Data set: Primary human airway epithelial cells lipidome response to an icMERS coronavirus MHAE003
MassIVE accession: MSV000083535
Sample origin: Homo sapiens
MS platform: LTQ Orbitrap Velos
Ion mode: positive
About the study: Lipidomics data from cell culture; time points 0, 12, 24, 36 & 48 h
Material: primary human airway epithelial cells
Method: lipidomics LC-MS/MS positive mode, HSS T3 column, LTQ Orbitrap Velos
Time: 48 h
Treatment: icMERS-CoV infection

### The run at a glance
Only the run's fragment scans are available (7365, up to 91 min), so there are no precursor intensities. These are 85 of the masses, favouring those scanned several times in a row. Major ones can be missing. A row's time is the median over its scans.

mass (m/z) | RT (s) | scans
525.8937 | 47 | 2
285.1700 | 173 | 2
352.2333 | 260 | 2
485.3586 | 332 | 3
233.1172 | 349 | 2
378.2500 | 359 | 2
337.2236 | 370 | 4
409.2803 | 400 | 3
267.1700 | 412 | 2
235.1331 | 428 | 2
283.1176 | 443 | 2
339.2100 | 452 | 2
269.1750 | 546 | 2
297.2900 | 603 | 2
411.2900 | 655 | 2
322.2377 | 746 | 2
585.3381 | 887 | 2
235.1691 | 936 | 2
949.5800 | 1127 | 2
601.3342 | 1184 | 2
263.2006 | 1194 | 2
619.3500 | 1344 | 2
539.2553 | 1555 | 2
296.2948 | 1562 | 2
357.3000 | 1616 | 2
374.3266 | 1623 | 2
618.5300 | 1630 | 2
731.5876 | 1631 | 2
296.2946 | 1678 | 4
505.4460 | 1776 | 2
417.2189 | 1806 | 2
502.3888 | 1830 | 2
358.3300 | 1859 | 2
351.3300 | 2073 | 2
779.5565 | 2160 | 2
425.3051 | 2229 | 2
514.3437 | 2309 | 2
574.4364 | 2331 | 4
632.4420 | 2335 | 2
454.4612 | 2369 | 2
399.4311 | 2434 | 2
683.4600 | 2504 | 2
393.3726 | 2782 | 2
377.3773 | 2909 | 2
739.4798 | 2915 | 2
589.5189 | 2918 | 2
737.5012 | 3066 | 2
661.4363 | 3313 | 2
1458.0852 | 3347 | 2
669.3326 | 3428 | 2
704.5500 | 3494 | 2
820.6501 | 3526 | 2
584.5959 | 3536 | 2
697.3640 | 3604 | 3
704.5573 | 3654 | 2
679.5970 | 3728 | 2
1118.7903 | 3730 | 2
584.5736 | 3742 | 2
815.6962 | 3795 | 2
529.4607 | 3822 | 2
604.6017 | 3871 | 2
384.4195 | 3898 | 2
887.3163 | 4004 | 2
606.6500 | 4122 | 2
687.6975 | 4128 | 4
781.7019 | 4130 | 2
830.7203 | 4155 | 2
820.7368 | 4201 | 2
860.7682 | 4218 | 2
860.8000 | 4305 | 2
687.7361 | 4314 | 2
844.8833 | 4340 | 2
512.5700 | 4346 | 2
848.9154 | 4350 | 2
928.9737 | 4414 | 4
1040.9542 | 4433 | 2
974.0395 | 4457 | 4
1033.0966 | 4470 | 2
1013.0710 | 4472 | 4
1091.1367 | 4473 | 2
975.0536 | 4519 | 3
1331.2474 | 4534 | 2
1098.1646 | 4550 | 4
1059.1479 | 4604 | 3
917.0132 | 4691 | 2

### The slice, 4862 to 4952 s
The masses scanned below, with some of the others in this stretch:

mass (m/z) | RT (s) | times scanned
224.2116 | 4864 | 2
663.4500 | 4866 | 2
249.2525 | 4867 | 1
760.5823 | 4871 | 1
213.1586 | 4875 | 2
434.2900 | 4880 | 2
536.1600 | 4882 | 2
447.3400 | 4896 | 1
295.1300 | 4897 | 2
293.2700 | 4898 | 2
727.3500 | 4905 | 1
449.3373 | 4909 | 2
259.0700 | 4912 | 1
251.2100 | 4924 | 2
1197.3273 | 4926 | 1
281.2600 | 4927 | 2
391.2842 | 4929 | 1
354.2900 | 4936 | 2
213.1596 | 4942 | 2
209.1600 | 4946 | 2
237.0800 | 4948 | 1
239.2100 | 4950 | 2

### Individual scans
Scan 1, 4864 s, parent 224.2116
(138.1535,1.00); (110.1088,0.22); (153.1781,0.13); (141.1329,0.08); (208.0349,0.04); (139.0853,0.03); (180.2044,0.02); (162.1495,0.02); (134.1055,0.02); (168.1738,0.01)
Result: Ion formula C13H26N3+; adduct and structure open. A better scan would help confirm this. Much of the strong signal is not assigned to this ion.

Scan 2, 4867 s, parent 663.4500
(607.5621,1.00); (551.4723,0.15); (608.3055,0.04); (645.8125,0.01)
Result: Ion formula C42H64O4P+; adduct and structure open. A better scan would help confirm this. Much of the strong signal is not assigned to this ion.

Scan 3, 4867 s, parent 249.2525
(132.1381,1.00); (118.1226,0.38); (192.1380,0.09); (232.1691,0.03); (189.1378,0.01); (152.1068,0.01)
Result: Small ions: 132.1381 C7H18NO+, 118.1226 C6H16NO+.

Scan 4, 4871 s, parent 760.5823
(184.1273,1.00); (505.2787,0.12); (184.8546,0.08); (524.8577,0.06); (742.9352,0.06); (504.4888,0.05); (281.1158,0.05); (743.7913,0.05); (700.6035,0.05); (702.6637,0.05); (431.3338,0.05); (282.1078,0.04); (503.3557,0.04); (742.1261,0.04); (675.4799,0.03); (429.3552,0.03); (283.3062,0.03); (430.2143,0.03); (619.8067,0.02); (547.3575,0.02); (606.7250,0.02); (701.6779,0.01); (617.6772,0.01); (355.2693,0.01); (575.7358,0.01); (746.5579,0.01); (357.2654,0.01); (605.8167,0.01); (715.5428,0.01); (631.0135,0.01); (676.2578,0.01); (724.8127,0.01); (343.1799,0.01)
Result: Tentative composition C42H83NO8P+. A better scan would help confirm this.

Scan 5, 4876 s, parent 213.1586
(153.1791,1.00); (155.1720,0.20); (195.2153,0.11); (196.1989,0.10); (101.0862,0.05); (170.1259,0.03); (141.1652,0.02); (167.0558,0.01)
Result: Ion formula C11H21N2O2+; adduct and structure open. A better scan would help confirm this. Much of the strong signal is not assigned to this ion.

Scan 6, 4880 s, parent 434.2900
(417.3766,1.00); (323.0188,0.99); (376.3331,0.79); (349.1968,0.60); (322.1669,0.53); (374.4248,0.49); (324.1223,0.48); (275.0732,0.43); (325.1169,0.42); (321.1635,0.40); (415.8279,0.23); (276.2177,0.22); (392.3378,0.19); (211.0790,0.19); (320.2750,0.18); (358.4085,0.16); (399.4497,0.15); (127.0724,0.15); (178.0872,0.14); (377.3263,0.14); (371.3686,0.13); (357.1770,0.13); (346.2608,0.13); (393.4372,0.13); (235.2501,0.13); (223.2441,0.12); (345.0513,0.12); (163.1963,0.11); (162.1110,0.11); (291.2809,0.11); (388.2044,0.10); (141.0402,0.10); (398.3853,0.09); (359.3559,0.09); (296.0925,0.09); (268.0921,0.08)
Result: Tentative composition C25H40NO5+. Much of the strong signal is not assigned to this ion.

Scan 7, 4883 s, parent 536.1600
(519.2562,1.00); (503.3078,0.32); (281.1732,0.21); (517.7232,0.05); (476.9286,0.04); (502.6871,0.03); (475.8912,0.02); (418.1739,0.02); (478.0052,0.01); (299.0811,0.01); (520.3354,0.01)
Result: Reads as siloxane background ion. A better scan would help confirm this. Estimated probability 0.93.

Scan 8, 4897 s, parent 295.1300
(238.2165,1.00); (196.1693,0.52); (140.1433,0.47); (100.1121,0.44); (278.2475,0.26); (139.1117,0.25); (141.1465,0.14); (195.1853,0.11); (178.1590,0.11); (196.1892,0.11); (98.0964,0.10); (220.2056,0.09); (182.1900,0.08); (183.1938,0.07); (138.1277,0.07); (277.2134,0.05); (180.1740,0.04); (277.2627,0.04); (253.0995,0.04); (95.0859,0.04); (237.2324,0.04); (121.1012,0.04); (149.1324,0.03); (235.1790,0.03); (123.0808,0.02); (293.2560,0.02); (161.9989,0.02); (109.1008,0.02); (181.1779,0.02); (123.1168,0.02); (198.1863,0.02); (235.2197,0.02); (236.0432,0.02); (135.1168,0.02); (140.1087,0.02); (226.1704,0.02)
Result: Small ions: 140.1433 C9H18N+, 138.1277 C9H16N+, 100.1121 C6H14N+, 98.0964 C6H12N+.

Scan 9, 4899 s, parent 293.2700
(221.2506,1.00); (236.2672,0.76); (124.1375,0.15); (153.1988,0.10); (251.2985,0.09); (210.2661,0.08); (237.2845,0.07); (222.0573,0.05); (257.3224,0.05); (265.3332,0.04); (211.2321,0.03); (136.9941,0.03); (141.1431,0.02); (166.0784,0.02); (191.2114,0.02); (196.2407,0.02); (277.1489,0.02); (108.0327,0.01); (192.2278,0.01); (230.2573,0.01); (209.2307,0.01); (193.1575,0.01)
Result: Ion formula C17H33N4+; adduct and structure open. A better scan would help confirm this. Much of the strong signal is not assigned to this ion.

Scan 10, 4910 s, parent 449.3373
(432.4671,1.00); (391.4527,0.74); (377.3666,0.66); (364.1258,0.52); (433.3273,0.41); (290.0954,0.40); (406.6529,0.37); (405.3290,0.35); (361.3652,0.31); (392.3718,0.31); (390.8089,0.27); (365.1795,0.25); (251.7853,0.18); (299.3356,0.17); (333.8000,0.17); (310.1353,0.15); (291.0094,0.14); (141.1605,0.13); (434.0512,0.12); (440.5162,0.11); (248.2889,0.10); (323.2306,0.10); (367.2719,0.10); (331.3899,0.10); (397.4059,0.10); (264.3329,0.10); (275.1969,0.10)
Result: Tentative composition C26H45N2O4+. A better scan would help confirm this. Much of the strong signal is not assigned to this ion.

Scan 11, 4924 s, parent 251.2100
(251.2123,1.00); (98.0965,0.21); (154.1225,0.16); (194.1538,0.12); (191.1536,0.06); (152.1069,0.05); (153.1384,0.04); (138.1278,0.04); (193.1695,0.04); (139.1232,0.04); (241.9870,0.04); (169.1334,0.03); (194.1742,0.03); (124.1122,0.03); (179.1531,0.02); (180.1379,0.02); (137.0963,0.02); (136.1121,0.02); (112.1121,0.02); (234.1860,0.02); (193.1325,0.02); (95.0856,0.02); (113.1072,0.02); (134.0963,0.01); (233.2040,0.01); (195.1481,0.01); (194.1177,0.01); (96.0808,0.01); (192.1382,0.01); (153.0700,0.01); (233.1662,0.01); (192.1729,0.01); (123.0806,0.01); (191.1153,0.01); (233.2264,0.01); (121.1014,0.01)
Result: Tentative formulas, best first: C15H27N2O+, score 0.75. If right, neutral C15H26N2O, [M+H]+. If C15H27N2O+: assigned product ions: 234.1860 C15H24NO+, 195.1481 C11H19N2O+, 194.1538 C12H20NO+, 193.1695 C12H21N2+, 193.1325 C11H17N2O+, 192.1382 C12H18NO+, 191.1536 C12H19N2+, 180.1379 C11H18NO+, 179.1531 C11H19N2+, 169.1334 C9H17N2O+, 154.1225 C9H16NO+, 153.1384 C9H17N2+, 152.1069 C9H14NO+, 139.1232 C8H15N2+, 138.1278 C9H16N+, 137.0963 C9H13O+, 136.1121 C9H14N+, 134.0963 C9H12N+, 124.1122 C8H14N+, 123.0806 C8H11O+, 121.1014 C9H13+, 113.1072 C6H13N2+, 112.1121 C7H14N+, 98.0965 C6H12N+, 96.0808 C6H10N+, 95.0856 C7H11+.

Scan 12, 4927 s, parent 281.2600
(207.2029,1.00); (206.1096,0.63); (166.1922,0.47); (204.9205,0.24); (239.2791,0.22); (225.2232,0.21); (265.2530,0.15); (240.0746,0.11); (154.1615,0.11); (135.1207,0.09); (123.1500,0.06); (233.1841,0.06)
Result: Tentative composition C17H33N2O+. A better scan would help confirm this. Much of the strong signal is not assigned to this ion.

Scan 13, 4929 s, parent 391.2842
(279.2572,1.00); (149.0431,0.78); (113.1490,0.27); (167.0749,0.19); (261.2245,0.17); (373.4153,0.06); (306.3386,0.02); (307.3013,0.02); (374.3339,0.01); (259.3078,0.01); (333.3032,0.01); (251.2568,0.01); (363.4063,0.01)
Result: Tentative composition C24H39O4+. A better scan would help confirm this. Much of the strong signal is not assigned to this ion.

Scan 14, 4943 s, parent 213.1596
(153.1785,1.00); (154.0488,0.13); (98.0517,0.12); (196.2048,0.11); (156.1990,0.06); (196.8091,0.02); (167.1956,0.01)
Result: Ion formula C11H21N2O2+; adduct and structure open. A better scan would help confirm this. Much of the strong signal is not assigned to this ion.

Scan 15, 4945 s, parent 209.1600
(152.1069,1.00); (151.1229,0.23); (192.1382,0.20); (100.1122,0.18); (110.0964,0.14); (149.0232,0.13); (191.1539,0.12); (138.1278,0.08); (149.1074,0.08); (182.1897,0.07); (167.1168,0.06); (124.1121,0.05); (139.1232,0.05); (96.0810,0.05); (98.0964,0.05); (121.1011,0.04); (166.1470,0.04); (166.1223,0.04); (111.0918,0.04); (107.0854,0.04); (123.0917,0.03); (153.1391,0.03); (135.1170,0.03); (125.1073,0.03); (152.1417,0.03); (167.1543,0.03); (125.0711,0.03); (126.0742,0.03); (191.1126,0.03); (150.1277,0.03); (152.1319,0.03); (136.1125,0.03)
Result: Unassigned.

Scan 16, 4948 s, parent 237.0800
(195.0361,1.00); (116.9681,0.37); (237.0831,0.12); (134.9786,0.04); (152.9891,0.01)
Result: Reads as inorganic or metal-containing ion. Estimated probability 0.93.

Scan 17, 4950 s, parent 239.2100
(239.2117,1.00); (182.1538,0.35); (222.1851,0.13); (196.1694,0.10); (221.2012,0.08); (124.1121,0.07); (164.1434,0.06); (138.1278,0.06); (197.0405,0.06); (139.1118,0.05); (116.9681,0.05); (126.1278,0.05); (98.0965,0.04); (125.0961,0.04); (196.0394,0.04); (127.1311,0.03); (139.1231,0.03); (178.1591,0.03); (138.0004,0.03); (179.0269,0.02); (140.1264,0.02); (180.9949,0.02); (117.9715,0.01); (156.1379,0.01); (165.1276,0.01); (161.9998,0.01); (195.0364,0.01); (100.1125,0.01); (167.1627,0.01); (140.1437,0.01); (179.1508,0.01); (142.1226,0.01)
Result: C14H27N2O+; most likely C14H26N2O as [M+H]+. No structure assigned. Estimated probability 0.71.
Peaks:
98.0965: C6H12N+
124.1121: C8H14N+
125.0961: C8H13O+
126.1278: C8H16N+
138.1278: C9H16N+
139.1118: C9H15O+
139.1231: C8H15N2+
164.1434: C11H18N+
178.1591: C12H20N+
182.1538: C11H20NO+
196.1694: C12H22NO+
221.2012: C14H25N2+
222.1851: C14H24NO+
239.2117: C14H27N2O+ precursor

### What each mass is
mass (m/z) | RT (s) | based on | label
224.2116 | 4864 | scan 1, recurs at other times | probably C13H26N3+ (the spectrum may be mixed) (perhaps background, or a peak's tail)
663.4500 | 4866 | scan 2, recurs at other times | probably C42H64O4P+ (the spectrum may be mixed) (perhaps background, or a peak's tail)
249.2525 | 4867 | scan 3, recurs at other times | not assigned (perhaps background, or a peak's tail)
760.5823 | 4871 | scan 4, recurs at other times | tentatively C42H83NO8P+ (perhaps background, or a peak's tail)
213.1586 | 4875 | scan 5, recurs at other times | probably C11H21N2O2+ (the spectrum may be mixed) (perhaps background, or a peak's tail)
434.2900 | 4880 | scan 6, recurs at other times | tentatively C25H40NO5+ (the spectrum may be mixed) (perhaps background, or a peak's tail)
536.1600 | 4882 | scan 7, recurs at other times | probably a siloxane background ion (perhaps background, or a peak's tail)
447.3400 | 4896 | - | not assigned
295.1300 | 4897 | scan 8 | not assigned
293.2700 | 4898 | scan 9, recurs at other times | probably C17H33N4+ (the spectrum may be mixed) (perhaps background, or a peak's tail)
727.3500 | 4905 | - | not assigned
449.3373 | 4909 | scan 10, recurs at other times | tentatively C26H45N2O4+ (the spectrum may be mixed) (perhaps background, or a peak's tail)
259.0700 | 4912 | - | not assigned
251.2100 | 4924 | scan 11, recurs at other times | not assigned (perhaps background, or a peak's tail)
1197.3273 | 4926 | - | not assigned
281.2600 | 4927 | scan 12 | tentatively C17H33N2O+ (the spectrum may be mixed)
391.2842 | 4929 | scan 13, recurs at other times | tentatively C24H39O4+ (the spectrum may be mixed) (perhaps background, or a peak's tail)
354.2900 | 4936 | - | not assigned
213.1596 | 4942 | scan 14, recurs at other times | probably C11H21N2O2+ (the spectrum may be mixed) (perhaps background, or a peak's tail)
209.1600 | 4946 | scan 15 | not assigned
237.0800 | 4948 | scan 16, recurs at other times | probably an inorganic or metal-containing ion (perhaps background, or a peak's tail)
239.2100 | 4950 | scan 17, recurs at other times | probably C14H26N2O [M+H]+ (perhaps background, or a peak's tail)